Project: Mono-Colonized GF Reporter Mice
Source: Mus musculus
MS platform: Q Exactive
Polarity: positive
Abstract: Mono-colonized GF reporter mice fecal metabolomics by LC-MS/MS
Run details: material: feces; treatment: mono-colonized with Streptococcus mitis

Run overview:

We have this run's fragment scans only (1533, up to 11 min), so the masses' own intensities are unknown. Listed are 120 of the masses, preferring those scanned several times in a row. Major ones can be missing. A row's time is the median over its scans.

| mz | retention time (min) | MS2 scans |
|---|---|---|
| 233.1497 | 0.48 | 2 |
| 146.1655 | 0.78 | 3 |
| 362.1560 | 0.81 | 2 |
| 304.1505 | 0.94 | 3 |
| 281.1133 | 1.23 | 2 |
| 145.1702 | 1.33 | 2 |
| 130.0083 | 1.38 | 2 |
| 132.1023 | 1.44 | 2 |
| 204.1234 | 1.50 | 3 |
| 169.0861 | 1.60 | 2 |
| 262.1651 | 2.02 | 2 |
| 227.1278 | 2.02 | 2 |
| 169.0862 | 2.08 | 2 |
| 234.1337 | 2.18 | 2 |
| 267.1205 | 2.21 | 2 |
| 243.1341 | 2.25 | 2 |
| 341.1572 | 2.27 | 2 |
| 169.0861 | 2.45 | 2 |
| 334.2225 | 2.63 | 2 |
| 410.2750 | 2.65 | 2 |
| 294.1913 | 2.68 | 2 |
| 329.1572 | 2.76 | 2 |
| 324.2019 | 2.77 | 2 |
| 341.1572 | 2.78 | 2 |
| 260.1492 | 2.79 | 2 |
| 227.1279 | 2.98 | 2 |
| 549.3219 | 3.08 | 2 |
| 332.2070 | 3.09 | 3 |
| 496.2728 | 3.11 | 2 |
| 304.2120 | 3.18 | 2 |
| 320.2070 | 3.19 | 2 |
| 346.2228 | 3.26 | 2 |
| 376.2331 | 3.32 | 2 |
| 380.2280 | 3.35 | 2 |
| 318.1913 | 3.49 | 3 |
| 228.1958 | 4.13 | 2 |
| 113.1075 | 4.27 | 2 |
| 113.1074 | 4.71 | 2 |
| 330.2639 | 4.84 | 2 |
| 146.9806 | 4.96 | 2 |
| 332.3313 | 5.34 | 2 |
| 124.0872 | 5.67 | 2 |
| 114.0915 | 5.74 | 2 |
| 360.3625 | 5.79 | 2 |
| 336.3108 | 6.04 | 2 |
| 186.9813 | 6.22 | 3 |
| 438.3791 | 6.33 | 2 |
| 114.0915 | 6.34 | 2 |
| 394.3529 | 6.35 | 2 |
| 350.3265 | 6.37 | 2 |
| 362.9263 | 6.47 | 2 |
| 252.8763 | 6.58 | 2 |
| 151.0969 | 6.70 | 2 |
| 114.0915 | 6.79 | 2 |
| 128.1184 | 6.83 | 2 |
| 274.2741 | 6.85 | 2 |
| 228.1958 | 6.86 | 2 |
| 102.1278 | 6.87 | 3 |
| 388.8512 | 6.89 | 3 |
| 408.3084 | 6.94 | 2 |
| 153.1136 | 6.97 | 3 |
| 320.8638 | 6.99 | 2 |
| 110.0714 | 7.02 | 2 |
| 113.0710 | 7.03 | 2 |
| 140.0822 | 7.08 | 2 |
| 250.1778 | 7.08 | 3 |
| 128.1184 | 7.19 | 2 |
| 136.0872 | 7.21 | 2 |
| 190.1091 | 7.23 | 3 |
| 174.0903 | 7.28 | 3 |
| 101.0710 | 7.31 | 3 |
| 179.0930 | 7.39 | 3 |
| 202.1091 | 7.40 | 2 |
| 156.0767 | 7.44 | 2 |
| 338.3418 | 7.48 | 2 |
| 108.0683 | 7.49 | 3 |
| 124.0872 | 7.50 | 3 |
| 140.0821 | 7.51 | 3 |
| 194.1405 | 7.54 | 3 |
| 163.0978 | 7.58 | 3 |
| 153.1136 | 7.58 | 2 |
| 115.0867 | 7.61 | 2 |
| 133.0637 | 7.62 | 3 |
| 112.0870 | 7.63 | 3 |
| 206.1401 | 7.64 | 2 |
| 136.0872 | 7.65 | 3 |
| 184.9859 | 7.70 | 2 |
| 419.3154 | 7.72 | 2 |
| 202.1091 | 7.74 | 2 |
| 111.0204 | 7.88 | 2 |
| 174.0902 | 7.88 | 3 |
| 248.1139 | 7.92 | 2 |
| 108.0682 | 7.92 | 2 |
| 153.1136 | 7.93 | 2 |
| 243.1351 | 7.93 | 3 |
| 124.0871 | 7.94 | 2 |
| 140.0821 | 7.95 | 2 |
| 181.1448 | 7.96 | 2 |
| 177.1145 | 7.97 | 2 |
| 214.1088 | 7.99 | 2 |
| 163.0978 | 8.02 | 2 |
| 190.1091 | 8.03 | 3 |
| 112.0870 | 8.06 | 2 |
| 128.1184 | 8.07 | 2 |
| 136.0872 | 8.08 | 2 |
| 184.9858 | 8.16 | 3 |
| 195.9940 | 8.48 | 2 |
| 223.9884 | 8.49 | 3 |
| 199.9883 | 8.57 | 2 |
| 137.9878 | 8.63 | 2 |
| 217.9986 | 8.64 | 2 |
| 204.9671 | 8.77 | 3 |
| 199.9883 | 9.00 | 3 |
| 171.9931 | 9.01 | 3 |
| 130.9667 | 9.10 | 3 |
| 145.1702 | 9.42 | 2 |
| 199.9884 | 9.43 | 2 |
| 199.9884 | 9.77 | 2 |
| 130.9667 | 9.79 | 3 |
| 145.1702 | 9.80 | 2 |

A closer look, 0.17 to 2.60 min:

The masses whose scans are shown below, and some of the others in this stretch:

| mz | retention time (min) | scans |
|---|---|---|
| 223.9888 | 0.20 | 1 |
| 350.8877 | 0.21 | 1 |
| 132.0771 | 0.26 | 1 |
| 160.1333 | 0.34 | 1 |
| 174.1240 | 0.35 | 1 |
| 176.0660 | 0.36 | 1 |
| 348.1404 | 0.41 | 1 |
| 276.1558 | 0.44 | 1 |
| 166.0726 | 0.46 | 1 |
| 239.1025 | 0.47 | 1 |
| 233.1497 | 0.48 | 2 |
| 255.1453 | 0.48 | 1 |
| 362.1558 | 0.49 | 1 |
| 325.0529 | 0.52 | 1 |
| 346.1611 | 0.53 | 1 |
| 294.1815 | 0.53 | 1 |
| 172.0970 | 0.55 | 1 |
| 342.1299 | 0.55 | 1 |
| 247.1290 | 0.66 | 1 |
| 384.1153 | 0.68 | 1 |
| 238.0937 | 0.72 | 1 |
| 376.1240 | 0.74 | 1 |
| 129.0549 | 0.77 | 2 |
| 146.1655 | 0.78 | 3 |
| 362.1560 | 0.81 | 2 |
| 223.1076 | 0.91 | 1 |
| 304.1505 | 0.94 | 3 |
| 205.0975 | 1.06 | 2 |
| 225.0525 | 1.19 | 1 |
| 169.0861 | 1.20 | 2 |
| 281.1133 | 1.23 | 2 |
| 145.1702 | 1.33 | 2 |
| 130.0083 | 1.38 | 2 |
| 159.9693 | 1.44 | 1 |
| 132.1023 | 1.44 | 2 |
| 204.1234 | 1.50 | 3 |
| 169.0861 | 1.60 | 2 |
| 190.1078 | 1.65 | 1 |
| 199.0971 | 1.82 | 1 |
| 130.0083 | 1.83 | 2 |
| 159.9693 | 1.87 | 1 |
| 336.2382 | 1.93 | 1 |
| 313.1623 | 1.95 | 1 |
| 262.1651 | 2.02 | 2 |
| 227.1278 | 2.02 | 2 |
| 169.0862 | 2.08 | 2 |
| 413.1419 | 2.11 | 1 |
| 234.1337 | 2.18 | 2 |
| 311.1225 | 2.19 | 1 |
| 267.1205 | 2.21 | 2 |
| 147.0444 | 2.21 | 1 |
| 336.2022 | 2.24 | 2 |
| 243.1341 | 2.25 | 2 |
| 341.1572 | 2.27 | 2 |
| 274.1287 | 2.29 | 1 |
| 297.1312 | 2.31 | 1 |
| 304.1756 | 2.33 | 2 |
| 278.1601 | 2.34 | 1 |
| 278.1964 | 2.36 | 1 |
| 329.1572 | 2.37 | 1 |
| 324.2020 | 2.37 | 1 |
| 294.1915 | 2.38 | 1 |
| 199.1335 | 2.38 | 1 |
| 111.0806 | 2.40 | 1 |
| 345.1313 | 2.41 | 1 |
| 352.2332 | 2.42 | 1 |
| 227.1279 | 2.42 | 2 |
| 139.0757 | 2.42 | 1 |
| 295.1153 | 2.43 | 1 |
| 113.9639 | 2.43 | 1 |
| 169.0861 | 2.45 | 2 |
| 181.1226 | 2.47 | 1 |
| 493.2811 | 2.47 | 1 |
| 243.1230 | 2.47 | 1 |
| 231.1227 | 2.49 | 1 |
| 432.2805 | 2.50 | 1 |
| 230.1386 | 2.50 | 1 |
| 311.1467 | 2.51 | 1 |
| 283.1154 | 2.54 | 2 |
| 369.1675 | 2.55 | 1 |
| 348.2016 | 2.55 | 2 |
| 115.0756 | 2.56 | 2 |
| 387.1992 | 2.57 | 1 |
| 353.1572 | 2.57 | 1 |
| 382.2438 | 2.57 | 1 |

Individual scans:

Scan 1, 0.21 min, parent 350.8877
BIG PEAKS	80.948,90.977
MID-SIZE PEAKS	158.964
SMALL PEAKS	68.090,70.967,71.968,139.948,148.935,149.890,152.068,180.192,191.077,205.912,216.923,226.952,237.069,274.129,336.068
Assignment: Reads as inorganic or metal-containing ion. Confidence 0.80.

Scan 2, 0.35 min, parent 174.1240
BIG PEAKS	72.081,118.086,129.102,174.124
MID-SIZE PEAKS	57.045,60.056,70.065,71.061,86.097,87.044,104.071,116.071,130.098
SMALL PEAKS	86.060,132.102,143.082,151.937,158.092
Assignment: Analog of Gly-Val (CC(C)C(NC(=O)CN)C(=O)O); mass difference -0.9840, +HN -O. So [M+H]+ of C7H15N3O2. Treat the relationship as a lead only.
Peak formulas, by exact mass: 70.065 C4H8N+; 72.081 C4H10N+; 86.060 C4H8NO+ (C3H8N2O lost); 86.097 C5H12N+ (C2H4N2O2 lost); 87.044 C4H7O2+ (C3H9N3 lost); 104.071 C4H10NO2+ (C3H6N2 lost); 116.071 C5H10NO2+ (C2H6N2 lost); 118.086 C5H12NO2+ (C2H4N2 lost); 129.102 C6H13N2O+ (CH3NO lost); 130.098 C5H12N3O+ (C2H4O lost); 158.092 C6H12N3O2+ (CH4 lost); 174.124 C7H16N3O2+ precursor

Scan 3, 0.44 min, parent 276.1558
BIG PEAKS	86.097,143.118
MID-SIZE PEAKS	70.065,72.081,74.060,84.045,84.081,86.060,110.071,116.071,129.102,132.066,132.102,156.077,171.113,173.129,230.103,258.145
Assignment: Ion C11H22N3O5+, likely [M+H]+ of C11H21N3O5; structure open. Confidence 0.91.
Peak formulas, by exact mass: 70.065 C4H8N+; 72.081 C4H10N+; 74.060 C3H8NO+; 84.045 C4H6NO+; 84.081 C5H10N+; 86.060 C4H8NO+; 86.097 C5H12N+; 110.071 C5H8N3+; 116.071 C5H10NO2+; 129.102 C6H13N2O+; 132.066 C5H10NO3+; 132.102 C6H14NO2+; 143.118 C7H15N2O+; 156.077 C6H10N3O2+; 171.113 C8H15N2O2+; 173.129 C8H17N2O2+; 230.103 C10H16NO5+ (CH6N2 lost); 258.145 C11H20N3O4+ (H2O lost)
Chance of each structure for C11H21N3O5 [M+H]+: Gly-Leu-Ser, CC(C)CC(NC(=O)CN)C(=O)NC(CO)C(=O)O (15%); other (85%)

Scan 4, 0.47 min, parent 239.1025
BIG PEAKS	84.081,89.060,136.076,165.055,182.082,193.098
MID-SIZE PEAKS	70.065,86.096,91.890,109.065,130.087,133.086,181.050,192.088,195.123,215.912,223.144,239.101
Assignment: Composition C11H15N2O4+; not identified further. Confidence 1.00. Class: Carboxylic acids and derivatives.
Peak formulas, by exact mass: 70.065 C4H8N+; 84.081 C5H10N+; 86.096 C5H12N+; 89.060 C4H9O2+; 109.065 C7H9O+; 130.087 C6H12NO2+; 136.076 C8H10NO+; 165.055 C9H9O3+ (C2H6N2O lost); 181.050 C9H9O4+ (C2H6N2 lost); 182.082 C9H12NO3+ (C2H3NO lost); 193.098 C10H13N2O2+ (CH2O2 lost); 239.101 C11H15N2O4+ precursor

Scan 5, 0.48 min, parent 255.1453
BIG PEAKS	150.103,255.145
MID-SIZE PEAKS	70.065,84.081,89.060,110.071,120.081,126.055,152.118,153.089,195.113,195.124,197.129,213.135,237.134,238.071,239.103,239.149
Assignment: Ion C11H19N4O3+, likely [M+H]+ of C11H18N4O3; structure open. Confidence 0.95. Class: Carboxylic acids and derivatives.
Peak formulas, by exact mass: 70.065 C4H8N+; 84.081 C5H10N+; 110.071 C5H8N3+; 120.081 C8H10N+; 126.055 C6H8NO2+; 150.103 C8H12N3+; 152.118 C8H14N3+; 195.113 C10H15N2O2+ (CH4N2O lost); 195.124 C9H15N4O+ (C2H4O2 lost); 197.129 C10H17N2O2+ (CH2N2O lost); 213.135 C9H17N4O2+ (C2H2O lost); 237.134 C11H17N4O2+ (H2O lost); 255.145 C11H19N4O3+ precursor
Chance of each structure for C11H18N4O3 [M+H]+: CC(=O)NC(CCCNc1ncc(C)[nH]1)C(=O)O (in silico) (11%); other (89%)

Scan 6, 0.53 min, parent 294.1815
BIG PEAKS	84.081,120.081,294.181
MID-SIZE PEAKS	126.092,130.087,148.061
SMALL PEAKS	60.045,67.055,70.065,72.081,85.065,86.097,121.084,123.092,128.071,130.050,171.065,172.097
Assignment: Best ion formula, uncertain: C15H24N3O3+. Confidence 0.66. Class: Carboxylic acids and derivatives.
Peak formulas, by exact mass: 84.081 C5H10N+; 85.065 C5H9O+; 86.097 C5H12N+; 120.081 C8H10N+; 123.092 C7H11N2+; 126.092 C7H12NO+; 130.050 C5H8NO3+; 130.087 C6H12NO2+; 294.181 C15H24N3O3+ precursor

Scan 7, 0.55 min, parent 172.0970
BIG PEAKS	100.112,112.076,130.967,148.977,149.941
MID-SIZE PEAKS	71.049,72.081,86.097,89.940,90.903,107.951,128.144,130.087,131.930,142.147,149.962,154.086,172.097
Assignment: Composition C8H14NO3+; not identified further. Confidence 0.98.
Peak formulas, by exact mass: 71.049 C4H7O+; 72.081 C4H10N+; 86.097 C5H12N+ (C3H2O3 lost); 100.112 C6H14N+ (C2O3 lost); 112.076 C6H10NO+ (C2H4O2 lost); 130.087 C6H12NO2+ (C2H2O lost); 154.086 C8H12NO2+ (H2O lost); 172.097 C8H14NO3+ precursor

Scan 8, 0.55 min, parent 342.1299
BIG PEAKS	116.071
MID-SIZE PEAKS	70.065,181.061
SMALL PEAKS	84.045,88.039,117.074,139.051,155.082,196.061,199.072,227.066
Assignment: Ion C14H20N3O7+, likely [M+H]+ of C14H19N3O7; structure open. Confidence 0.91.
Peak formulas, by exact mass: 70.065 C4H8N+; 116.071 C5H10NO2+; 181.061 C8H9N2O3+
Chance of each structure: O=C(O)CC(NC(=O)C1CCC(=O)N1)C(=O)N1CCCC1C(=O)O as [M+H]+ (in silico) (21%); Glu-Asp-Pro, NC(CCC(=O)O)C(=O)NC(CC(=O)O)C(=O)N1CCCC1C(=O)O as [M+H-H2O]+ (3%); other (76%)

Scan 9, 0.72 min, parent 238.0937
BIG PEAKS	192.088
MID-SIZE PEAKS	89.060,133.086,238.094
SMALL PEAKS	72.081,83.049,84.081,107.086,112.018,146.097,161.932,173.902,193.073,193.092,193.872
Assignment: Best ion formula, uncertain: C9H12N5O3+. Confidence 0.80.
Peak formulas, by exact mass: 83.049 C5H7O+; 84.081 C5H10N+; 89.060 C4H9O2+; 192.088 C8H10N5O+ (CH2O2 lost); 193.073 C8H9N4O2+ (CH3NO lost); 238.094 C9H12N5O3+ precursor
Chance of each structure for C9H11N5O3 [M+H]+: Sepiapterin, CC(O)C(=O)C1=Nc2c([nH]c(N)nc2=O)NC1 (32%); other (68%)

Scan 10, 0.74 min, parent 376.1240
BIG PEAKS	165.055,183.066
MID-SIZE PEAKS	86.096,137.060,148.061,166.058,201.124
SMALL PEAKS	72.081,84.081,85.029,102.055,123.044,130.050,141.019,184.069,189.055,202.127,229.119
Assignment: Ion C15H22NO10+, likely [M+NH4]+ of C15H18O10; structure open. Confidence 1.00. Class: Organooxygen compounds.
Peak formulas, by exact mass: 137.060 C8H9O2+; 141.019 C6H5O4+; 165.055 C9H9O3+; 183.066 C9H11O4+

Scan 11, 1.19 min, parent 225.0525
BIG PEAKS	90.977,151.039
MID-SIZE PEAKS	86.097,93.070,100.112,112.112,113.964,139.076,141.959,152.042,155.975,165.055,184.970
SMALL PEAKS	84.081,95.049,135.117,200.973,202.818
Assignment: Composition C12H10NaO3+; not identified further. Another ion of the same compound would help confirm this. Confidence 0.92.
Peak formulas, by exact mass: 95.049 C6H7O+; 151.039 C8H7O3+ (C4H3Na lost); 165.055 C9H9O3+ (C3HNa lost)

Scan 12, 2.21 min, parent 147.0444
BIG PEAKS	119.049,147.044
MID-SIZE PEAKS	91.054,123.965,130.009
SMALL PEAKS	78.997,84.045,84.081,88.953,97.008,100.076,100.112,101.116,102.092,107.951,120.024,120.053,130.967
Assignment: Composition C9H7O2+; not identified further. Confidence 0.98.
Peak formulas, by exact mass: 91.054 C7H7+ (C2O2 lost); 119.049 C8H7O+ (CO lost); 147.044 C9H7O2+ precursor

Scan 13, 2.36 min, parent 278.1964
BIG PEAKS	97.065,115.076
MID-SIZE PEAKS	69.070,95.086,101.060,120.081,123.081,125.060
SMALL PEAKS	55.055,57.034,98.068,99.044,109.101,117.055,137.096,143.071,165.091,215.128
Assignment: Ion C13H28NO5+, likely [M+NH4]+ of C13H24O5; structure open. Confidence 0.82.
Peak formulas, by exact mass: 55.055 C4H7+; 57.034 C3H5O+; 69.070 C5H9+; 95.086 C7H11+; 97.065 C6H9O+; 99.044 C5H7O2+; 101.060 C5H9O2+; 109.101 C8H13+; 115.076 C6H11O2+; 117.055 C5H9O3+; 123.081 C8H11O+; 125.060 C7H9O2+; 137.096 C9H13O+; 143.071 C7H11O3+; 165.091 C10H13O2+; 215.128 C11H19O4+

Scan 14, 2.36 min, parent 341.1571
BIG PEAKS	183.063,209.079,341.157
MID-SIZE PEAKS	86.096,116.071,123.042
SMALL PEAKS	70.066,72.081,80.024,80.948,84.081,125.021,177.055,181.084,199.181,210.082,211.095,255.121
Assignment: Fragments with one fitting formula: 116.071 C5H10NO2+, 86.096 C5H12N+, 70.066 C4H8N+. Often a marker: 86.096 (leucine or isoleucine immonium); isomers are possible.

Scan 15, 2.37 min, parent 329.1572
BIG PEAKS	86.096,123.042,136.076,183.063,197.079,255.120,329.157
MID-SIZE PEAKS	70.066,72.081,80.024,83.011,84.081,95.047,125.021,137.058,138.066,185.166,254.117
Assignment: Fragments with one fitting formula: 138.066 C6H8N3O+, 136.076 C8H10NO+, 86.096 C5H12N+, 84.081 C5H10N+, 72.081 C4H10N+, 70.066 C4H8N+. Often a marker: 136.076 (tyrosine immonium), 86.096 (leucine or isoleucine immonium), 70.066 (proline immonium); isomers are possible.

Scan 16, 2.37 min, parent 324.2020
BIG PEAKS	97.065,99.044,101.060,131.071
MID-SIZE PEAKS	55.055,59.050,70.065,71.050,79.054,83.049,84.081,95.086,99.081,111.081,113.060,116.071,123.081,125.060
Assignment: Ion C14H30NO7+, likely [M+NH4]+ of C14H26O7; structure open. Confidence 0.89.
Peak formulas, by exact mass: 55.055 C4H7+; 59.050 C3H7O+; 71.050 C4H7O+; 79.054 C6H7+; 83.049 C5H7O+; 95.086 C7H11+; 97.065 C6H9O+; 99.044 C5H7O2+; 99.081 C6H11O+; 101.060 C5H9O2+; 111.081 C7H11O+; 113.060 C6H9O2+; 123.081 C8H11O+; 125.060 C7H9O2+; 131.071 C6H11O3+

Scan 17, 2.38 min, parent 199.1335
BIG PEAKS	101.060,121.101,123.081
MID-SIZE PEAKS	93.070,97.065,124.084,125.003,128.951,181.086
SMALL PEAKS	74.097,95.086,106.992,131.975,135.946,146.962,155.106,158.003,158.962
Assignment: Ion C11H19O3+, likely [M+H]+ of C11H18O3; structure open. Confidence 0.84.
Peak formulas, by exact mass: 93.070 C7H9+; 95.086 C7H11+; 97.065 C6H9O+; 101.060 C5H9O2+ (C6H10O lost); 121.101 C9H13+ (C2H6O3 lost); 123.081 C8H11O+ (C3H8O2 lost); 155.106 C9H15O2+ (C2H4O lost)

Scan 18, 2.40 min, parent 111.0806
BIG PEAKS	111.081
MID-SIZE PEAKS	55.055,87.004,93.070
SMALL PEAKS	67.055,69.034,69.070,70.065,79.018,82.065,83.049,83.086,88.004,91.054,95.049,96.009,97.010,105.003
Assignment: Precursor loses H2O to 93.070, CO to 83.086, C2H4 to 83.049, C3H6 to 69.034. Fragments with one fitting formula: 95.049 C6H7O+, 93.070 C7H9+, 83.086 C6H11+, 83.049 C5H7O+, 82.065 C5H8N+, 70.065 C4H8N+, 69.070 C5H9+, 69.034 C4H5O+, 67.055 C5H7+, 55.055 C4H7+. Often a marker: 70.065 (proline immonium); isomers are possible.

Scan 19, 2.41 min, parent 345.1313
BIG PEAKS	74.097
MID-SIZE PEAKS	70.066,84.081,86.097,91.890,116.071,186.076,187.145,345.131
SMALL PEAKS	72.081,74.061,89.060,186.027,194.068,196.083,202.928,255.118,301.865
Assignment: Elutes with scan 16, and the two masses fit one molecule, C14H26O7, as [M+NH4]+ there and [M+K]+ here. Without that clue: Fragments with one fitting formula: 116.071 C5H10NO2+, 89.060 C4H9O2+, 86.097 C5H12N+, 84.081 C5H10N+, 74.097 C4H12N+, 74.061 C3H8NO+, 72.081 C4H10N+, 70.066 C4H8N+. Often a marker: 86.097 (leucine or isoleucine immonium), 70.066 (proline immonium); isomers are possible.

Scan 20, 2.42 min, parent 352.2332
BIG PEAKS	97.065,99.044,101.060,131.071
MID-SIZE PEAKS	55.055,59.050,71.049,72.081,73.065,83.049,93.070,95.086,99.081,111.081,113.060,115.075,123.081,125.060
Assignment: Best ion formula, uncertain: C16H34NO7+. Confidence 0.58.
Peak formulas, by exact mass: 55.055 C4H7+; 59.050 C3H7O+; 71.049 C4H7O+; 72.081 C4H10N+; 73.065 C4H9O+; 83.049 C5H7O+; 93.070 C7H9+; 95.086 C7H11+; 97.065 C6H9O+; 99.044 C5H7O2+; 99.081 C6H11O+; 101.060 C5H9O2+; 111.081 C7H11O+; 113.060 C6H9O2+; 115.075 C6H11O2+; 123.081 C8H11O+; 125.060 C7H9O2+; 131.071 C6H11O3+
Chance of each structure for C16H30O7 [M+NH4]+: C=CCOCC1COCCOCCOCCOCCOCCO1 (7%); CC1OC(CO)C(OC2CC(CO)C(O)C(O)C2C)C(O)C1C (4%); other (89%)

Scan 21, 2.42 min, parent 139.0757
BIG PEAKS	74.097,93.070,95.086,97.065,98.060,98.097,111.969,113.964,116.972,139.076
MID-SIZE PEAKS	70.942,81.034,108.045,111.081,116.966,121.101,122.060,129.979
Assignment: Precursor loses CO to 111.081, C2H2O to 97.065, CO2 to 95.086, CH2O2 to 93.070. Fragments with one fitting formula: 111.081 C7H11O+, 108.045 C6H6NO+, 98.060 C5H8NO+, 97.065 C6H9O+, 95.086 C7H11+, 93.070 C7H9+, 81.034 C5H5O+, 74.097 C4H12N+.

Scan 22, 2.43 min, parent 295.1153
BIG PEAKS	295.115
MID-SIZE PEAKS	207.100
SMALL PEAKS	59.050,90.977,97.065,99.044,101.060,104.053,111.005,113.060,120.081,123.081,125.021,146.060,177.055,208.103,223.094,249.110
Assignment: Ion C13H20NaO6+, likely [M+Na]+ of C13H20O6; structure open. Confidence 0.91.
Peak formulas, by exact mass: 59.050 C3H7O+; 97.065 C6H9O+; 99.044 C5H7O2+; 101.060 C5H9O2+; 111.005 C3H4NaO3+; 113.060 C6H9O2+; 123.081 C8H11O+; 125.021 C4H6NaO3+; 177.055 C10H9O3+; 207.100 C10H16NaO3+ (C3H4O3 lost); 223.094 C10H16NaO4+ (C3H4O2 lost); 249.110 C12H18NaO4+ (CH2O2 lost); 295.115 C13H20NaO6+ precursor

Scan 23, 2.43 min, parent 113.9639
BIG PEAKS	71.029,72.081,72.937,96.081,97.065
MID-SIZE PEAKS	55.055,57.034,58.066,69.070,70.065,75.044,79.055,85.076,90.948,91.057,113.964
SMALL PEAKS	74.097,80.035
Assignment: Reads as iron adduct ion (FeC2H4NO+). A better scan would help confirm this. Confidence 0.93.

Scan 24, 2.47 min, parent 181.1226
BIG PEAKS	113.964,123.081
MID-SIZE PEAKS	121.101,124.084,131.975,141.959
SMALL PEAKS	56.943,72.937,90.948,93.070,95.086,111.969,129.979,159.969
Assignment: Best ion formula, uncertain: C11H17O2+. Another ion of the same compound would help confirm this. Confidence 0.82.
Peak formulas, by exact mass: 121.101 C9H13+ (C2H4O2 lost); 123.081 C8H11O+ (C3H6O lost)

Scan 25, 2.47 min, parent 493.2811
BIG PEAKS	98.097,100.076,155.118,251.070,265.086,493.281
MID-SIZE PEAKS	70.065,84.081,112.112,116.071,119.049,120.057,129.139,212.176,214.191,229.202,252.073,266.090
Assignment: Tentatively O=C1C2c3cc(ccc3OC2c2ccc(O)cc2)C2CC(O)=NCCCN1CCCCNCCCN2 or a related isomer (C28H36N4O4, [M+H]+). Confidence 0.51.
Peak formulas, by exact mass: 70.065 C4H8N+; 84.081 C5H10N+; 98.097 C6H12N+; 100.076 C5H10NO+; 112.112 C7H14N+; 116.071 C5H10NO2+; 119.049 C8H7O+; 120.057 C8H8O+•; 129.139 C7H17N2+; 155.118 C8H15N2O+; 212.176 C11H22N3O+; 214.191 C11H24N3O+; 229.202 C11H25N4O+; 251.070 C16H11O3+; 265.086 C17H13O3+; 493.281 C28H37N4O4+ precursor
Chance of each structure for C28H36N4O4 [M+H]+: O=C1C2c3cc(ccc3OC2c2ccc(O)cc2)C2CC(O)=NCCCN1CCCCNCCCN2 (35%); O=C1CC2NCCCNCCCCN(CCCN1)C(=O)C=Cc1ccc(O)c(c1)Oc1ccc2cc1 (12%); O=C1CC2NCCCNCCCCN(CCCN1)C(=O)C1c3c(cccc32)OC1c1ccc(O)cc1 (11%); O=C1CC2NCCCCNCCCN(CCCN1)C(=O)C1c3cc2ccc3OC1c1ccc(O)cc1 (6%); other (36%)

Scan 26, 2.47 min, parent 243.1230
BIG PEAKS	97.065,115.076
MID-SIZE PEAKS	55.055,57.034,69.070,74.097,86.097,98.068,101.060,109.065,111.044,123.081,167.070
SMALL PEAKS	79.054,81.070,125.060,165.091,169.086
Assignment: Ion C12H19O5+, likely [M+H]+ of C12H18O5; structure open. Confidence 0.80.
Peak formulas, by exact mass: 55.055 C4H7+; 57.034 C3H5O+; 69.070 C5H9+; 79.054 C6H7+; 81.070 C6H9+; 97.065 C6H9O+; 101.060 C5H9O2+; 109.065 C7H9O+; 111.044 C6H7O2+; 115.076 C6H11O2+; 123.081 C8H11O+; 125.060 C7H9O2+; 165.091 C10H13O2+ (C2H6O3 lost); 167.070 C9H11O3+ (C3H8O2 lost); 169.086 C9H13O3+ (C3H6O2 lost)

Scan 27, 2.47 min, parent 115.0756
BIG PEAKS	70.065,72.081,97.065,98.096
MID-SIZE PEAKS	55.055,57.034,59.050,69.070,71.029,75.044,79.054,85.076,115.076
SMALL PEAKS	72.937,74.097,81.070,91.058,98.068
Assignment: Precursor loses H2O to 97.065, 2 H2O to 79.054, CH2O2 to 69.070, C2H4O2 to 55.055. Fragments with one fitting formula: 97.065 C6H9O+, 85.076 C4H9N2+, 81.070 C6H9+, 75.044 C3H7O2+, 70.065 C4H8N+, 69.070 C5H9+, 59.050 C3H7O+, 57.034 C3H5O+, 55.055 C4H7+. Often a marker: 70.065 (proline immonium); isomers are possible.

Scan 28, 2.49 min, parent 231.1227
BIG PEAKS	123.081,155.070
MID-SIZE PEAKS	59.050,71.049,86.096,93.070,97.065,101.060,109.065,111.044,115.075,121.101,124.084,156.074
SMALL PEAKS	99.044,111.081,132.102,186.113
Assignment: Fragments with one fitting formula: 155.070 C8H11O3+, 123.081 C8H11O+, 121.101 C9H13+, 115.075 C6H11O2+, 111.081 C7H11O+, 111.044 C6H7O2+, 109.065 C7H9O+, 101.060 C5H9O2+, 97.065 C6H9O+, 93.070 C7H9+, 86.096 C5H12N+, 71.049 C4H7O+, 59.050 C3H7O+.

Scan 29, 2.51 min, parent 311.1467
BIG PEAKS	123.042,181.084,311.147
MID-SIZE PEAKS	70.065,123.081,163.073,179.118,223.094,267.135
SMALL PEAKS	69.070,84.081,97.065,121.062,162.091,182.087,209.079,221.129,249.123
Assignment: Best ion formula, uncertain: C14H24NaO6+. Confidence 0.53.
Peak formulas, by exact mass: 69.070 C5H9+; 97.065 C6H9O+; 121.062 C6H10NaO+; 123.042 C5H8NaO2+; 123.081 C8H11O+; 163.073 C8H12NaO2+; 181.084 C8H14NaO3+; 209.079 C9H14NaO4+; 223.094 C10H16NaO4+ (C4H8O2 lost); 311.147 C14H24NaO6+ precursor

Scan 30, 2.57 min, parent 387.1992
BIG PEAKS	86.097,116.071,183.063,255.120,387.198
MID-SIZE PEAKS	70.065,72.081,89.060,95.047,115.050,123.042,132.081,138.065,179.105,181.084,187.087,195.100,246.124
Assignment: Fragments with one fitting formula: 132.081 C9H10N+, 116.071 C5H10NO2+, 115.050 C4H7N2O2+, 89.060 C4H9O2+, 86.097 C5H12N+, 72.081 C4H10N+, 70.065 C4H8N+. Often a marker: 86.097 (leucine or isoleucine immonium), 70.065 (proline immonium); isomers are possible.

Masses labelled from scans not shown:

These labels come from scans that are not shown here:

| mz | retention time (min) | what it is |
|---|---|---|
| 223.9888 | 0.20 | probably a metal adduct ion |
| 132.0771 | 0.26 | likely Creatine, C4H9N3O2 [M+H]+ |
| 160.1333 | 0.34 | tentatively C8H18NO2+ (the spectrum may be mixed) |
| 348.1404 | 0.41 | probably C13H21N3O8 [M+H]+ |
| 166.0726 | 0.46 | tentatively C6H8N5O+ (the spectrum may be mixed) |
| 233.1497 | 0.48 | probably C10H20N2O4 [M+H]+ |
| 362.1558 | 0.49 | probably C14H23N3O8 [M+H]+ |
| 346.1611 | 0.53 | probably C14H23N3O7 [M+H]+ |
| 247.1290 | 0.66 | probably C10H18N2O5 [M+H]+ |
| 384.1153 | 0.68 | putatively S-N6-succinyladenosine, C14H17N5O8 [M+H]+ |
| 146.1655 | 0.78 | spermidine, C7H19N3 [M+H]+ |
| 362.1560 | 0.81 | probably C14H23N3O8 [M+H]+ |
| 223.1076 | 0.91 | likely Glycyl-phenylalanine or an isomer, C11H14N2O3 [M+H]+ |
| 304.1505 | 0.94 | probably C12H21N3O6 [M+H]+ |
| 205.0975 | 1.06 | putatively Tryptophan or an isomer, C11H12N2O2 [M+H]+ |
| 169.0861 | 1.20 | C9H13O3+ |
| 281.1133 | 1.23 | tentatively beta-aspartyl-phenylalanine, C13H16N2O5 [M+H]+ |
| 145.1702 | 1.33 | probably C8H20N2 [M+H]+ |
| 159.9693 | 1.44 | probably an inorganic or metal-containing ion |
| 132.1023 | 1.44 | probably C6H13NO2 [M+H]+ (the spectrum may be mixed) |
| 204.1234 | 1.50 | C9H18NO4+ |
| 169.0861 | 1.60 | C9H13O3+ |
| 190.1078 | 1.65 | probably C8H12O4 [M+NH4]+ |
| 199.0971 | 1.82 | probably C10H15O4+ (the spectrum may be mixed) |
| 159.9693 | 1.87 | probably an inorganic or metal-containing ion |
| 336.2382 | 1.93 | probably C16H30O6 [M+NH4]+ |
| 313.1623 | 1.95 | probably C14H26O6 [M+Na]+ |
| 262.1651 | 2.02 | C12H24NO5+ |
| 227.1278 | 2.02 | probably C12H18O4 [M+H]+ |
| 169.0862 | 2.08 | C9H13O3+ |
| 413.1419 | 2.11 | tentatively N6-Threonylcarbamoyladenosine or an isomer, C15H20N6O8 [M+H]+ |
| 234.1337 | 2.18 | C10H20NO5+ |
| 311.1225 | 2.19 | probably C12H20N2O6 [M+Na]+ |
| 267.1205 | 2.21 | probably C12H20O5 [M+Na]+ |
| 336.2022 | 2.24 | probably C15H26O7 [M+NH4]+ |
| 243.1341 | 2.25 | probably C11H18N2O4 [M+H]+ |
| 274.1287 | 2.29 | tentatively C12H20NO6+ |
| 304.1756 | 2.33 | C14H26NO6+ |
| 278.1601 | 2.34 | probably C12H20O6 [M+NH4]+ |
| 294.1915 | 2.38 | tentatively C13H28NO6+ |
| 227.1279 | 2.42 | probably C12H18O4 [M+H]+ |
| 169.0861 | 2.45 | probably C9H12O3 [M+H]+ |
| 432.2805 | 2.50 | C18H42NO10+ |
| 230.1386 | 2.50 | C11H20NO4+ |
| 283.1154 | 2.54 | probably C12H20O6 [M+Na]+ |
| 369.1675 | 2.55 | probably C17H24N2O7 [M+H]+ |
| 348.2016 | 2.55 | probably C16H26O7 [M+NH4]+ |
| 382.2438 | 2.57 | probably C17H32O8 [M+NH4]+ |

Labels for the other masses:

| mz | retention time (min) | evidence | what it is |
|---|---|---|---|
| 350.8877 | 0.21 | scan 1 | probably an inorganic or metal-containing ion |
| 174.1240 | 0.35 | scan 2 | probably C7H15N3O2 [M+H]+ |
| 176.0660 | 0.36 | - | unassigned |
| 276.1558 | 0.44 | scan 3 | probably C11H21N3O5 [M+H]+ |
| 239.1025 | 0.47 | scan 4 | C11H15N2O4+ |
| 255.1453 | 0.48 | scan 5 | probably C11H18N4O3 [M+H]+ |
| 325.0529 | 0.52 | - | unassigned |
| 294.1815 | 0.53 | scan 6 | tentatively C15H24N3O3+ |
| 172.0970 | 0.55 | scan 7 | C8H14NO3+ |
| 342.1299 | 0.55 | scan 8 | probably C14H19N3O7 [M+H]+ |
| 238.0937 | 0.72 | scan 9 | tentatively C9H12N5O3+ |
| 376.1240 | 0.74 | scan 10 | probably C15H18O10 [M+NH4]+ |
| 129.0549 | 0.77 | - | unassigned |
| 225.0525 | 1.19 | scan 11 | probably C12H10NaO3+ |
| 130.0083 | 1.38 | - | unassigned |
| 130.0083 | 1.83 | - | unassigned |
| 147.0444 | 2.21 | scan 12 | C9H7O2+ |
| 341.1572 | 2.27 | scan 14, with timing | probably [M+Na]+ of the molecule that gives 336.2022 (C15H26O7) |
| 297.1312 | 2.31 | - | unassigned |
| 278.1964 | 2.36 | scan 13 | probably C13H24O5 [M+NH4]+ |
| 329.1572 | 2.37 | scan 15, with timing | probably [M+Na]+ of the molecule that gives 324.2020 (C14H26O7) |
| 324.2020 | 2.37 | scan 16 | probably C14H26O7 [M+NH4]+ |
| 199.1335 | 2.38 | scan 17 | probably C11H18O3 [M+H]+ |
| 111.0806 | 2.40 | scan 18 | unassigned |
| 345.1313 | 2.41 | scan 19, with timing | probably [M+K]+ of the molecule that gives 324.2020 (C14H26O7) |
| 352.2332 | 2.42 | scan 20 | tentatively C16H34NO7+ |
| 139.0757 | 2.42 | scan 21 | unassigned |
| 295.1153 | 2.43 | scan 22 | probably C13H20O6 [M+Na]+ |
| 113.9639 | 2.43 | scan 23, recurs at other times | probably an iron adduct ion (perhaps background, or a peak's tail) |
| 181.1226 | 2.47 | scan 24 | tentatively C11H17O2+ |
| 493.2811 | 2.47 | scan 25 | tentatively O=C1C2c3cc(ccc3OC2c2ccc(O)cc2)C2CC(O)=NCCCN1CCCCNCCCN2 or an isomer, C28H36N4O4 [M+H]+ |
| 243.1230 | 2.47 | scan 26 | probably C12H18O5 [M+H]+ |
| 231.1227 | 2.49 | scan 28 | unassigned |
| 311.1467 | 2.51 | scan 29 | tentatively C14H24NaO6+ |
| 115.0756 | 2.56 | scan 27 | unassigned |
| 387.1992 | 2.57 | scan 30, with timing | probably [M+Na]+ of the molecule that gives 382.2438 (C17H32O8) |
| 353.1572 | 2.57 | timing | probably [M+Na]+ of the molecule that gives 348.2016 (C16H26O7) |

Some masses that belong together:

- At 2.24 min, 2 masses probably come from one molecule, C15H26O7: 336.2022 [M+NH4]+ and 341.1572 [M+Na]+.
- At 2.37 min, 3 masses probably come from one molecule, C14H26O7: 324.2020 [M+NH4]+, 329.1572 [M+Na]+ and 345.1313 [M+K]+.
- At 2.55 min, 2 masses probably come from one molecule, C16H26O7: 348.2016 [M+NH4]+ and 353.1572 [M+Na]+.
- At 2.57 min, 2 masses probably come from one molecule, C17H32O8: 382.2438 [M+NH4]+ and 387.1992 [M+Na]+.